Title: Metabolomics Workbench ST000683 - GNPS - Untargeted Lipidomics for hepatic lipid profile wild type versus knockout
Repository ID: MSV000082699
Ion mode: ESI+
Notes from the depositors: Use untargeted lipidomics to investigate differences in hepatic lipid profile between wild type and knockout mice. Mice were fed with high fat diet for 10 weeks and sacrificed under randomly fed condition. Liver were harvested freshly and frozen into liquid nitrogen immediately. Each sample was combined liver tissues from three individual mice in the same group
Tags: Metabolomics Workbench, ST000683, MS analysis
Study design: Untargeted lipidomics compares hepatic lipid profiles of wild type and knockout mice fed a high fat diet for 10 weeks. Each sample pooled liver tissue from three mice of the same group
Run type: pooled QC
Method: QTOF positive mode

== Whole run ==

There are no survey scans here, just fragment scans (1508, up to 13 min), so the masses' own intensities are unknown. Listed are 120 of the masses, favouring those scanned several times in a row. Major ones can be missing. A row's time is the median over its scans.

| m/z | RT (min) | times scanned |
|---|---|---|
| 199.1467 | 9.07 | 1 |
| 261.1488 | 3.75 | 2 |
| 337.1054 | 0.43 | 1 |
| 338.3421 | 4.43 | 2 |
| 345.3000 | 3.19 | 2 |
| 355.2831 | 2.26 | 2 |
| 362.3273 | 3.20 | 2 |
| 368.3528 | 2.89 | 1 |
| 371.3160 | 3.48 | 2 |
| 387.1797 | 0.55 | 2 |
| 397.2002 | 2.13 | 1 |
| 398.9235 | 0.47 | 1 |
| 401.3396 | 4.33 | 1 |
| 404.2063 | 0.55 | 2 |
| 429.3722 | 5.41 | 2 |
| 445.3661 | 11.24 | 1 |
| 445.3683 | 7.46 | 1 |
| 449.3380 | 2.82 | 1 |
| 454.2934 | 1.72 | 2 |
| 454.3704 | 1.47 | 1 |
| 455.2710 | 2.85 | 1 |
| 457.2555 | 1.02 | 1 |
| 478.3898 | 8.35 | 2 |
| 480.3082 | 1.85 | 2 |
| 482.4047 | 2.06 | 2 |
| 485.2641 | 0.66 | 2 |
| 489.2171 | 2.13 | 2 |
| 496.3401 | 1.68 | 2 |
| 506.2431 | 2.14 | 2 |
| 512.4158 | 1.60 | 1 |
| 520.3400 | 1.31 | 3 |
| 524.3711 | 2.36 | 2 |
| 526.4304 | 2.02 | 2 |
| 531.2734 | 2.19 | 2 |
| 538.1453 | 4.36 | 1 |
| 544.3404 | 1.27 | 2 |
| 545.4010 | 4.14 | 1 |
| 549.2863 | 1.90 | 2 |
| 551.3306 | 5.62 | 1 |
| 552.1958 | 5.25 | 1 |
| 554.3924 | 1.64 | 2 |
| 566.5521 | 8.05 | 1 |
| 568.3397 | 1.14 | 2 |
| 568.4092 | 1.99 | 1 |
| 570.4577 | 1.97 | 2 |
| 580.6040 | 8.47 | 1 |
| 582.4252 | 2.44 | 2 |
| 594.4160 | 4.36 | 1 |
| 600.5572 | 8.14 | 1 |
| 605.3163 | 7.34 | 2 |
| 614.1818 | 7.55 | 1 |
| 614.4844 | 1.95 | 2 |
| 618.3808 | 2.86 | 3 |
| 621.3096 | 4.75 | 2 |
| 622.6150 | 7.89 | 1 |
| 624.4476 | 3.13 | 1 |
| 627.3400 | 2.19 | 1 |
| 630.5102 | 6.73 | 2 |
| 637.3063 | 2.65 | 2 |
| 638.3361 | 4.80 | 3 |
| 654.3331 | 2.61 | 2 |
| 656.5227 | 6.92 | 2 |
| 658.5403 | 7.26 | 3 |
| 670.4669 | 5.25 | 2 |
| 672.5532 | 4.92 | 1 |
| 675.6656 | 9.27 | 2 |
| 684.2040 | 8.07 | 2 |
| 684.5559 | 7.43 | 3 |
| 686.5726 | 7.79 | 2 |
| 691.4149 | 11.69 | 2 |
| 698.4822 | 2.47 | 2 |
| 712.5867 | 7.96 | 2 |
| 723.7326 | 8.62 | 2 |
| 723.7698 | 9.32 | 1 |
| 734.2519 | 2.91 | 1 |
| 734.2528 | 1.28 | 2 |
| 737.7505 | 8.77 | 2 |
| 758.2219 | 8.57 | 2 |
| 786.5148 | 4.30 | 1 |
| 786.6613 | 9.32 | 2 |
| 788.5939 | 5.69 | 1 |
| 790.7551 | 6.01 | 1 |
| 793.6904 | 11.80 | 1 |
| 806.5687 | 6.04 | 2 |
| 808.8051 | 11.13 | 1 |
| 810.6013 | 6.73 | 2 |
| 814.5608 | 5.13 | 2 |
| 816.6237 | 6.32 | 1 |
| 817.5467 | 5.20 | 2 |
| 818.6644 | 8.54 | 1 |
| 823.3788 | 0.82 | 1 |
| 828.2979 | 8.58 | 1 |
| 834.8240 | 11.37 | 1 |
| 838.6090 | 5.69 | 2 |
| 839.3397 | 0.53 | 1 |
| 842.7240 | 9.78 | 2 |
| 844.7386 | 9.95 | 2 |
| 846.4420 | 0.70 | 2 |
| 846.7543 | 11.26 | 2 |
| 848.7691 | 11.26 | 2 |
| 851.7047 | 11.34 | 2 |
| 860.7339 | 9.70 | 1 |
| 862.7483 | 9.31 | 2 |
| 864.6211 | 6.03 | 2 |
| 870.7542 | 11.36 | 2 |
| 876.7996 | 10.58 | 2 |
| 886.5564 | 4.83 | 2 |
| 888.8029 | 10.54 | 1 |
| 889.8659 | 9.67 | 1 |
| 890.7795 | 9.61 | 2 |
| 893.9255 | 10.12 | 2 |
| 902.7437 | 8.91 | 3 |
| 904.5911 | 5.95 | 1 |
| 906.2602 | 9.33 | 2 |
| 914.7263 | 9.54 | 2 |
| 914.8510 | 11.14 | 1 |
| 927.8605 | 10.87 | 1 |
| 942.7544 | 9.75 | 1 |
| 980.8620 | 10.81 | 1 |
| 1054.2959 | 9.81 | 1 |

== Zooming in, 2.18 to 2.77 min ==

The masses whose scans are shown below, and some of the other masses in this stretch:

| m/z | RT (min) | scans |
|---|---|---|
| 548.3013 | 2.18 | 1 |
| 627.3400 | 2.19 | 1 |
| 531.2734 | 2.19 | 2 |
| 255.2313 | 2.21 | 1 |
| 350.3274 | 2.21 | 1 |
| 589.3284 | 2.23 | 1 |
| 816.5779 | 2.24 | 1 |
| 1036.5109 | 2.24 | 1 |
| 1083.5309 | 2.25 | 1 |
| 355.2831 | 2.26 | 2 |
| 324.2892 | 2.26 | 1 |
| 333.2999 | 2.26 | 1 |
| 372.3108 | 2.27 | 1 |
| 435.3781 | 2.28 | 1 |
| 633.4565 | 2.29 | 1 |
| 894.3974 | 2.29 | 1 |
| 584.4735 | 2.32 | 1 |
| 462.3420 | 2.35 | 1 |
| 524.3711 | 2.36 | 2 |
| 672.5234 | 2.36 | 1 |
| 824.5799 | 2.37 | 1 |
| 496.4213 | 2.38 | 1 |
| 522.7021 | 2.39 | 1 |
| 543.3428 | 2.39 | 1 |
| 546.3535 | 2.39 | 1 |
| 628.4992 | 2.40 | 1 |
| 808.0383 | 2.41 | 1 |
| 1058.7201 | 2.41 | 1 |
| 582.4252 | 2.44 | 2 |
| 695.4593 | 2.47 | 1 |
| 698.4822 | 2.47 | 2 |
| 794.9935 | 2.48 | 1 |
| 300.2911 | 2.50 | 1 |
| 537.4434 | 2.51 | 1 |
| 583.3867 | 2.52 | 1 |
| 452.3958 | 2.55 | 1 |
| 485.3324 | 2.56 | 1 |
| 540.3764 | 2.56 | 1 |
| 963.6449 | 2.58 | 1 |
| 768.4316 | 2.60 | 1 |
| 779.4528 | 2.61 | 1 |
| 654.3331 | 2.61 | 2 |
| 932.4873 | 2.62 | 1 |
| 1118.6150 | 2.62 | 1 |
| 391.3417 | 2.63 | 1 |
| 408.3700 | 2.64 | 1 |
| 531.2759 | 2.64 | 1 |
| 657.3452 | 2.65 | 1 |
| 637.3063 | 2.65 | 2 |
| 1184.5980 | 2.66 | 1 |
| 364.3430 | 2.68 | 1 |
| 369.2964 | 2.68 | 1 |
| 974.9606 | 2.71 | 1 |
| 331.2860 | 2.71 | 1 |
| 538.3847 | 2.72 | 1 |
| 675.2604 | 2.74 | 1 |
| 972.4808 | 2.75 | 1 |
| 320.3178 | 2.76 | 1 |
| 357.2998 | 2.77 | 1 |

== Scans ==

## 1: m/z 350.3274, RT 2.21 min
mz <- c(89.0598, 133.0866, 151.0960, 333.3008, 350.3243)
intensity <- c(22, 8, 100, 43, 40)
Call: [M+NH4]+ of C19H40O4; a weak lead is 2-[2-(2-tridecoxyethoxy)ethoxy]ethanol, CCCCCCCCCCCCCOCCOCCOCCO or something close to it. (p = 0.51). Likely class: Organooxygen compounds.
Peaks:
151.0960 C6H15O4+ (C13H29N lost)
333.3008 C19H41O4+ (NH3 lost)
350.3243 C19H44NO4+ precursor

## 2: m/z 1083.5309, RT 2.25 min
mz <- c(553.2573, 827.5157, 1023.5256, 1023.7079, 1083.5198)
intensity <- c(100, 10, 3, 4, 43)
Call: Best ion formula, uncertain: C66H76NaO12+. This ion alone may not settle the call. Much of the strong signal is not assigned to this ion.

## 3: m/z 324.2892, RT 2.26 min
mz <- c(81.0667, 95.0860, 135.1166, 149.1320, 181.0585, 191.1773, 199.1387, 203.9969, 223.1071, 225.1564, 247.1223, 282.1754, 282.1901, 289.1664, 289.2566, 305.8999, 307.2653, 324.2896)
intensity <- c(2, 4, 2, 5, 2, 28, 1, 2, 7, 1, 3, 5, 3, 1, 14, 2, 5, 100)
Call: The ion is C20H38NO2+. A better scan would help confirm this.

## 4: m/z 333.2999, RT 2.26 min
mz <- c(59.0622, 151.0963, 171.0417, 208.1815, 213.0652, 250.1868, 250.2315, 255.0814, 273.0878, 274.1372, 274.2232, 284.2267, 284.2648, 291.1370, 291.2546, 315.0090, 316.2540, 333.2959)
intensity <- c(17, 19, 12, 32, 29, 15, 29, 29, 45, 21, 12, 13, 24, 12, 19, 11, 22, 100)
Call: Elutes with scan 1, and the two masses fit one molecule, C19H40O4, as [M+NH4]+ there and [M+H]+ here. Going by this scan only: Mass differences fit C3H6 to 291.2546.

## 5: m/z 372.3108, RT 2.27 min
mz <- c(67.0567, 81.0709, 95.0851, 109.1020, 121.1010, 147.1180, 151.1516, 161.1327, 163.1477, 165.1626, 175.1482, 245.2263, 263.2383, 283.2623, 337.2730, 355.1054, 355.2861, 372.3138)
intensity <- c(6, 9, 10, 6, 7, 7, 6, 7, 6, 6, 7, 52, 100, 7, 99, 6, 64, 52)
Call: The ion is C21H42NO4+. (p = 1.00).
Peaks:
81.0709 C6H9+
95.0851 C7H11+
109.1020 C8H13+
121.1010 C9H13+
147.1180 C11H15+
161.1327 C12H17+
163.1477 C12H19+
175.1482 C13H19+
245.2263 C18H29+
263.2383 C18H31O+
283.2623 C18H35O2+ (C3H7NO2 lost)
337.2730 C21H37O3+ (H2O + NH3 lost)
355.2861 C21H39O4+ (NH3 lost)
372.3138 C21H42NO4+ precursor

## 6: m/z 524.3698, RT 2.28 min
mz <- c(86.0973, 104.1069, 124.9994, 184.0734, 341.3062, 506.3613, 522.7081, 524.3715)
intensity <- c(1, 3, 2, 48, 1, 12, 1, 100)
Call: LPC 18:0, C26H54NO7P, [M+H]+; lysophosphatidylcholine by its class-specific fragments.
Peaks:
104.1069 C5H14NO+
124.9994 C2H6O4P+
184.0734 C5H15NO4P+
506.3613 C26H53NO6P+ (H2O lost)
524.3715 C26H55NO7P+ precursor

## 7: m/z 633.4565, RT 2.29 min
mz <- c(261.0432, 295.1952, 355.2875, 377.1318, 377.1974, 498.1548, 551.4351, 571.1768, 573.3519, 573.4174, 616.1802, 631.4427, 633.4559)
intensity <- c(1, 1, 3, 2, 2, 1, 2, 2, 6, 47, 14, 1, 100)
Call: Best ion formula, uncertain: C32H66NaO10+. This ion alone may not settle the call.

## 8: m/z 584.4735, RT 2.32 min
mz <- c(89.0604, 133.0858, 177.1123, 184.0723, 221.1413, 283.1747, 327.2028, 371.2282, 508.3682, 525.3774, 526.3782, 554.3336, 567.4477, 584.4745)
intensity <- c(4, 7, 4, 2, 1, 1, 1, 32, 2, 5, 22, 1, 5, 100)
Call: [M+NH4]+ of C30H62O9; a weak lead is CCCCCCCCCCCCCCOCCOCCOCCOCCOCCOCCOCCOCCO or something close to it. (p = 0.51). Likely class: Organooxygen compounds.
Ranked candidates for C30H62O9 [M+NH4]+:
CCCCCCCCCCCCCCOCCOCCOCCOCCOCCOCCOCCOCCO: 0.39
CCCCCCCCCCCCC(C)OCCOCCOCCOCCOCCOCCOCCOCCO (in silico): 0.05
not listed: 0.56
Peaks:
89.0604 C4H9O2+
133.0858 C6H13O3+
177.1123 C8H17O4+
327.2028 C14H31O8+
371.2282 C16H35O9+
567.4477 C30H63O9+ (NH3 lost)
584.4745 C30H66NO9+ precursor

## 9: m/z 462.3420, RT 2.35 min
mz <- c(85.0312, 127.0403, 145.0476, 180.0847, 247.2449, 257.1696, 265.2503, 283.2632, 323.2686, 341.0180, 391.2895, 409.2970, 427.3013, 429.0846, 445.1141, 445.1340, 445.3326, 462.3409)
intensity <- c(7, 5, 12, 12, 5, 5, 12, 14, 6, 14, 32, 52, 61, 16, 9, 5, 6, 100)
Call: Best ion formula, uncertain: C24H48NO7+. A better scan would help confirm this.

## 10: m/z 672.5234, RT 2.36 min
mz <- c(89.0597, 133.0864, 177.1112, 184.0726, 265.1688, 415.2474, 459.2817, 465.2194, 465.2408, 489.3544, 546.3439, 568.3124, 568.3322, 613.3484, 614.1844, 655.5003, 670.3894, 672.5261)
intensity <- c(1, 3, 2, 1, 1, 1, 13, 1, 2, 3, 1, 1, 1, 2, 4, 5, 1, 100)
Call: Likely formula C34H70O11 ([M+NH4]+, ion C34H74NO11+). A better scan would help confirm this. (p = 0.74).
Ranked candidates for C34H70O11 [M+NH4]+:
CCCCCCCCCCCCCCOCCOCCOCCOCCOCCOCCOCCOCCOCCOCCO: 0.33
not listed: 0.67
Peaks:
89.0597 C4H9O2+
133.0864 C6H13O3+
177.1112 C8H17O4+
459.2817 C20H43O11+
655.5003 C34H71O11+ (NH3 lost)
672.5261 C34H74NO11+ precursor

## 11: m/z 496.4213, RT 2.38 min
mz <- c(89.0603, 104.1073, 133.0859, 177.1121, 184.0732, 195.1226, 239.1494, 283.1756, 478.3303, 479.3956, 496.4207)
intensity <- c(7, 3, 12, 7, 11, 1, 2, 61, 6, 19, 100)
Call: Likely formula C26H54O7 ([M+NH4]+, ion C26H58NO7+). (p = 0.98). Likely class: Organooxygen compounds.
Ranked candidates for C26H54O7 [M+NH4]+:
3,6,9,12,15,18-Hexaoxadotriacontan-1-ol, CCCCCCCCCCCCCCOCCOCCOCCOCCOCCOCCO: 0.48
CCCCCCCCCCCCC(C)OCCOCCOCCOCCOCCOCCO (in silico): 0.05
not listed: 0.47
Peaks:
283.1756 C12H27O7+
479.3956 C26H55O7+ (NH3 lost)
496.4207 C26H58NO7+ precursor

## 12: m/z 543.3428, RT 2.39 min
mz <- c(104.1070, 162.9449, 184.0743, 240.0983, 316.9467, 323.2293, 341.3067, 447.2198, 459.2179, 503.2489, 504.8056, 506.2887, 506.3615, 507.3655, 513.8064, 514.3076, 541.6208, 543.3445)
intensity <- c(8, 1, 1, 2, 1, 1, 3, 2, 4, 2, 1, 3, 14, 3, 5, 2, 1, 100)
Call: Fragments with one fitting formula: 104.1070 C5H14NO+. Possible markers: 104.1070 (choline).

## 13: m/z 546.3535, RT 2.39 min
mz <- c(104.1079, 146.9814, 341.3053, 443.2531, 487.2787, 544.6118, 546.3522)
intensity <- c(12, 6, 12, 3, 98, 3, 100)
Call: Appears at about the same time as scan 6, and together they fit one molecule, C26H54NO7P, as [M+H]+ there and [M+Na]+ here. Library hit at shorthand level: LPC 18:0 | C26H54NO7P | [M+Na]+. Branching and the place of the chain on the backbone are not determined.
Peaks:
104.1079 C5H14NO+
146.9814 C2H5NaO4P+
341.3053 C21H41O3+
443.2531 C21H41NaO6P+ (C5H13NO lost)
487.2787 C23H45NaO7P+ (C3H9N lost)
546.3522 C26H54NNaO7P+ precursor

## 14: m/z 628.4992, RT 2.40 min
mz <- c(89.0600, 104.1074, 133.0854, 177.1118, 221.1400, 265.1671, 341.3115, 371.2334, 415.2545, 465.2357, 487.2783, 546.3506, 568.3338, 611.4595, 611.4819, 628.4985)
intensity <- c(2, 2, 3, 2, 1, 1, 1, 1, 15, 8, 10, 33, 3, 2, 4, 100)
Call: Best ion formula, uncertain: C32H70NO10+.

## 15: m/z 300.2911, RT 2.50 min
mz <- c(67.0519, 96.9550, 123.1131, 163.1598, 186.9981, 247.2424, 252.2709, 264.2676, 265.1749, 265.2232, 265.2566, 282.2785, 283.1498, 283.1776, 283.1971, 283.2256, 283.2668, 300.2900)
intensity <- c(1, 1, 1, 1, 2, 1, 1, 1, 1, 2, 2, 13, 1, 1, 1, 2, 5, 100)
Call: Likely formula C18H37NO2 ([M+H]+, ion C18H38NO2+).

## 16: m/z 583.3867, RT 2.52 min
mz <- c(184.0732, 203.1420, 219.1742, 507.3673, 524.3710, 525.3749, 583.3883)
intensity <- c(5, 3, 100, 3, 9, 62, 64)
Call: Best ion formula, uncertain: C33H51N4O5+. (p = 0.57).
Ranked candidates for C33H47N3O5 [M+NH4]+:
CC(C)(C)c1cc(Cn2c(=O)[nH]c(=O)n(Cc3cc(C(C)(C)C)c(O)c(C(C)(C)C)c3)c2=O)cc(C(C)(C)C)c1O: 0.46
not listed: 0.54
Peaks:
219.1742 C15H23O+
583.3883 C33H51N4O5+ precursor

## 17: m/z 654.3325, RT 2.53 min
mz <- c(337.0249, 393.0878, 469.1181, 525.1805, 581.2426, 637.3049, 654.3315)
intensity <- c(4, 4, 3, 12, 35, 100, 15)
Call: Tentatively CC(C)(C)c1ccc(OP2(=O)OCC3(CO2)COP(=O)(Oc2ccc(C(C)(C)C)cc2C(C)(C)C)OC3)c(C(C)(C)C)c1 (C33H50O8P2, [M+NH4]+). (p = 0.63).
Ranked candidates for C33H50O8P2 [M+NH4]+:
CC(C)(C)c1ccc(OP2(=O)OCC3(CO2)COP(=O)(Oc2ccc(C(C)(C)C)cc2C(C)(C)C)OC3)c(C(C)(C)C)c1: 0.63
not listed: 0.37
Peaks:
393.0878 C15H23O8P2+
525.1805 C25H35O8P2+ (C8H19N lost)
581.2426 C29H43O8P2+ (C4H11N lost)
637.3049 C33H51O8P2+ (NH3 lost)
654.3315 C33H54NO8P2+ precursor

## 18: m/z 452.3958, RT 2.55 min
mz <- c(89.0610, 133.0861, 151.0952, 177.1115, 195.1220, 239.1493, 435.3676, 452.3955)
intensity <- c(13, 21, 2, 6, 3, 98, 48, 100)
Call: Likely formula C24H50O6 ([M+NH4]+, ion C24H54NO6+). (p = 0.98).
Ranked candidates for C24H50O6 [M+NH4]+:
CCCCCCCCCCCCCCOCCOCCOCCOCCOCCO: 0.43
CCCCCCCCCCCCC(C)OCCOCCOCCOCCOCCO (in silico): 0.05
not listed: 0.52
Peaks:
239.1493 C10H23O6+
435.3676 C24H51O6+ (NH3 lost)
452.3955 C24H54NO6+ precursor

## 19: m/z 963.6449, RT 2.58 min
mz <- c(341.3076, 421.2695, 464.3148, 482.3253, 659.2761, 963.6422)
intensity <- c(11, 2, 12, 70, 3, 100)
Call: The ion is C46H97N2O14P2+. (p = 0.95) Likely class: Glycerophospholipids.

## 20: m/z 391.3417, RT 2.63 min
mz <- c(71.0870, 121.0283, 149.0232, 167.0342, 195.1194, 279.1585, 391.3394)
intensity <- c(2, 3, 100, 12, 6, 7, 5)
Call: Best ion formula, uncertain: C22H47O5+. A better scan would help confirm this.

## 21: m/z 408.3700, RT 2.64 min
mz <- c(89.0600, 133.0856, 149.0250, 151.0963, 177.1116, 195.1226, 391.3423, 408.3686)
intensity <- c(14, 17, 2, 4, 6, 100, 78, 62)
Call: [M+NH4]+ of C22H46O5; a weak lead is 2-[2-[2-(2-tetradecoxyethoxy)ethoxy]ethoxy]ethanol, CCCCCCCCCCCCCCOCCOCCOCCOCCO or something close to it. (p = 0.51). Likely class: Organooxygen compounds.
Peaks:
195.1226 C8H19O5+
391.3423 C22H47O5+ (NH3 lost)
408.3686 C22H50NO5+ precursor

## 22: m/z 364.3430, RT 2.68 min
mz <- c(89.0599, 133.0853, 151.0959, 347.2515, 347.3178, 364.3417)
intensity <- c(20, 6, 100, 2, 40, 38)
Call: [M+NH4]+ of C20H42O4; a weak lead is 2-[2-(2-tetradecoxyethoxy)ethoxy]ethanol, CCCCCCCCCCCCCCOCCOCCOCCO or something close to it. (p = 0.58). Likely class: Organooxygen compounds.
Peaks:
151.0959 C6H15O4+
347.3178 C20H43O4+ (NH3 lost)
364.3417 C20H46NO4+ precursor

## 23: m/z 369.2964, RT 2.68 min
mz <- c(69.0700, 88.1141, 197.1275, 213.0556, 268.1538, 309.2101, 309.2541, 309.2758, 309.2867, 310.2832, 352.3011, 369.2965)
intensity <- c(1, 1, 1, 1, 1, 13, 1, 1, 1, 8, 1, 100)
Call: Appears at about the same time as scan 22, and together they fit one molecule, C20H42O4, as [M+NH4]+ there and [M+Na]+ here. So this ion is probably C20H42NaO4+.

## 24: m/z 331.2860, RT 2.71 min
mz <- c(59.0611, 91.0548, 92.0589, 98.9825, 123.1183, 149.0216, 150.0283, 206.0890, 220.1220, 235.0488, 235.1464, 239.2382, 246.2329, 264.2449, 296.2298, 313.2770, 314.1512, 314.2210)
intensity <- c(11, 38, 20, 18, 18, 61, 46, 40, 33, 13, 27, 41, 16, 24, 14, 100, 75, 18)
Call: The ion is C19H39O4+.

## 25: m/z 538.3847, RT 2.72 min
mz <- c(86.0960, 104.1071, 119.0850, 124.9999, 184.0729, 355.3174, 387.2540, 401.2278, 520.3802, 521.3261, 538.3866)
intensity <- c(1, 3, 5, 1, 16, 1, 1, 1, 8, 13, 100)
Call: [M+H]+ of LPC 19:0, C27H56NO7P (rule-based lipid annotation).
Peaks:
104.1071 C5H14NO+
119.0850 C9H11+
124.9999 C2H6O4P+
184.0729 C5H15NO4P+
538.3866 C27H57NO7P+ precursor

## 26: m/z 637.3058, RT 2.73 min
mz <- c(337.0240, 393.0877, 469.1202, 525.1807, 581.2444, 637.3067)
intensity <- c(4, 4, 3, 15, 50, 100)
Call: Comes out with scan 17, and the two masses fit one molecule, C33H50O8P2, as [M+NH4]+ there and [M+H]+ here. The ion is then C33H51O8P2+.
Peaks:
393.0877 C15H23O8P2+
469.1202 C21H27O8P2+ (C12H24 lost)
525.1807 C25H35O8P2+ (C8H16 lost)
581.2444 C29H43O8P2+ (C4H8 lost)
637.3067 C33H51O8P2+ precursor

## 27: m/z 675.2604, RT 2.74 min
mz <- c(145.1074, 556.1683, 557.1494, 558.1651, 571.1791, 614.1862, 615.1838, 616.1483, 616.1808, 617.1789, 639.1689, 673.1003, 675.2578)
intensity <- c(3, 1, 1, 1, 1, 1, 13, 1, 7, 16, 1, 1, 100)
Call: Best ion formula, uncertain: C33H50KO8P2+. This ion alone may not settle the call.

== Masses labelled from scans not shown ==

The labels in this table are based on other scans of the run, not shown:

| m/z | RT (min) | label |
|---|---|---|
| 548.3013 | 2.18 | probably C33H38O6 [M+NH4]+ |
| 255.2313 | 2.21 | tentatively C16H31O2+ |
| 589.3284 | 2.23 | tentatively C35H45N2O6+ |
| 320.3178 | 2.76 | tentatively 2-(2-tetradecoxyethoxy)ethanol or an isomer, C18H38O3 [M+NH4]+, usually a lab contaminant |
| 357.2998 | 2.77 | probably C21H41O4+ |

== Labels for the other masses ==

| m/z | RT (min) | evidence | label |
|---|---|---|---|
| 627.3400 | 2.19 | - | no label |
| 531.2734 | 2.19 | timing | probably [M+H]+ of the molecule that gives 548.3013 (C33H38O6) |
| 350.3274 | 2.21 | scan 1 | tentatively 2-[2-(2-tridecoxyethoxy)ethoxy]ethanol or an isomer, C19H40O4 [M+NH4]+, usually a lab contaminant |
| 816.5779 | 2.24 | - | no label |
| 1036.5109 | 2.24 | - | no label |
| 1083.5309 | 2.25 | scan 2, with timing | probably [2M+Na]+ of the molecule that gives 548.3013 (C33H38O6) |
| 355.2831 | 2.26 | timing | probably [M+Na]+ of the molecule that gives 350.3274 (tentatively 2-[2-(2-tridecoxyethoxy)ethoxy]ethanol or an isomer), usually a lab contaminant |
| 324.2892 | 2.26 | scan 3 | probably C20H38NO2+ |
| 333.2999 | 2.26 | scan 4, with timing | probably [M+H]+ of the molecule that gives 350.3274 (tentatively 2-[2-(2-tridecoxyethoxy)ethoxy]ethanol or an isomer), usually a lab contaminant |
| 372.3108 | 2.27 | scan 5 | C21H42NO4+ |
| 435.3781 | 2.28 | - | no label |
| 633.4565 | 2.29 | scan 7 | tentatively C32H66NaO10+ |
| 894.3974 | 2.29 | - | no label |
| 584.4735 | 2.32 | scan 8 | tentatively CCCCCCCCCCCCCCOCCOCCOCCOCCOCCOCCOCCOCCO or an isomer, C30H62O9 [M+NH4]+, usually a lab contaminant |
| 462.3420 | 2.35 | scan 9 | tentatively C24H48NO7+ |
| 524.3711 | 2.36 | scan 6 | LPC 18:0, C26H54NO7P [M+H]+ |
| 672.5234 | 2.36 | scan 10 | probably C34H70O11 [M+NH4]+ |
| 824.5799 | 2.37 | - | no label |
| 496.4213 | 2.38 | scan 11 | probably C26H54O7 [M+NH4]+, in a PEG-type series, so probably a contaminant |
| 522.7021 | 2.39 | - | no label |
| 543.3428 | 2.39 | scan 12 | no label |
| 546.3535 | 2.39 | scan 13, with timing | probably [M+Na]+ of the molecule that gives 524.3711 (LPC 18:0) |
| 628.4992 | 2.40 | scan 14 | tentatively C32H70NO10+ |
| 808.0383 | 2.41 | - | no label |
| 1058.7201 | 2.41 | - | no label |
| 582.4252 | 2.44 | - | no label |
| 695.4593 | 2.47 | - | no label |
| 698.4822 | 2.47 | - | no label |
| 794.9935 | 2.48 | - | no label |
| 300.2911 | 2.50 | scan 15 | probably C18H37NO2 [M+H]+ |
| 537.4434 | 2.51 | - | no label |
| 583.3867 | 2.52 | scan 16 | tentatively C33H51N4O5+ |
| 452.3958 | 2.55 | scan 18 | probably C24H50O6 [M+NH4]+, in a PEG-type series, so probably a contaminant |
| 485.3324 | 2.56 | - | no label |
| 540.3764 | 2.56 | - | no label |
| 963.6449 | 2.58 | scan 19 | C46H97N2O14P2+ |
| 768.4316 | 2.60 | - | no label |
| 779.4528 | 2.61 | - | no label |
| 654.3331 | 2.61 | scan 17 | tentatively CC(C)(C)c1ccc(OP2(=O)OCC3(CO2)COP(=O)(Oc2ccc(C(C)(C)C)cc2C(C)(C)C)OC3)c(C(C)(C)C)c1, C33H50O8P2 [M+NH4]+, usually a lab contaminant |
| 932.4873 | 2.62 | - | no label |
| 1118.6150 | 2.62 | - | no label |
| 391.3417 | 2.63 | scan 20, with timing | probably [M+H]+ of the molecule that gives 408.3700 (C22H46O5), usually a lab contaminant |
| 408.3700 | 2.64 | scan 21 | tentatively 2-[2-[2-(2-tetradecoxyethoxy)ethoxy]ethoxy]ethanol or an isomer, C22H46O5 [M+NH4]+, usually a lab contaminant |
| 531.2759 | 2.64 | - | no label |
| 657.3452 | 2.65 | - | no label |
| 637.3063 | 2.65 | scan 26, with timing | probably [M+H]+ of the molecule that gives 654.3331 (C33H50O8P2), usually a lab contaminant |
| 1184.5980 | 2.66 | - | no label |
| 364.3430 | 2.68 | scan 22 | tentatively 2-[2-(2-tetradecoxyethoxy)ethoxy]ethanol or an isomer, C20H42O4 [M+NH4]+, usually a lab contaminant |
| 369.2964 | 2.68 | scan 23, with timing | probably [M+Na]+ of the molecule that gives 364.3430 (tentatively 2-[2-(2-tetradecoxyethoxy)ethoxy]ethanol or an isomer), usually a lab contaminant |
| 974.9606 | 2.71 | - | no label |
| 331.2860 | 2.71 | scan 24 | probably C19H39O4+ |
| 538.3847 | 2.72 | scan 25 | LPC 19:0, C27H56NO7P [M+H]+ |
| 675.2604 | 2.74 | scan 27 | tentatively C33H50KO8P2+ |
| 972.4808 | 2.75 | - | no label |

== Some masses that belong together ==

- At 2.18 min, 3 masses probably come from one molecule, C33H38O6: 548.3013 [M+NH4]+, 531.2734 [M+H]+ and 1083.5309 [2M+Na]+.
- At 2.21 min, 3 masses probably come from one molecule, tentatively 2-[2-(2-tridecoxyethoxy)ethoxy]ethanol or an isomer (C19H40O4), usually a lab contaminant: 350.3274 [M+NH4]+, 333.2999 [M+H]+ and 355.2831 [M+Na]+.
- At 2.36 min, 2 masses probably come from one molecule, LPC 18:0 (C26H54NO7P): 524.3711 [M+H]+ and 546.3535 [M+Na]+.
- At 2.61 min, 2 masses probably come from one molecule, tentatively CC(C)(C)c1ccc(OP2(=O)OCC3(CO2)COP(=O)(Oc2ccc(C(C)(C)C)cc2C(C)(C)C)OC3)c(C(C)(C)C)c1 (C33H50O8P2), usually a lab contaminant: 654.3331 [M+NH4]+ and 637.3063 [M+H]+.
- At 2.64 min, 2 masses probably come from one molecule, tentatively 2-[2-[2-(2-tetradecoxyethoxy)ethoxy]ethoxy]ethanol or an isomer (C22H46O5), usually a lab contaminant: 408.3700 [M+NH4]+ and 391.3417 [M+H]+.
- At 2.68 min, 2 masses probably come from one molecule, tentatively 2-[2-(2-tetradecoxyethoxy)ethoxy]ethanol or an isomer (C20H42O4), usually a lab contaminant: 364.3430 [M+NH4]+ and 369.2964 [M+Na]+.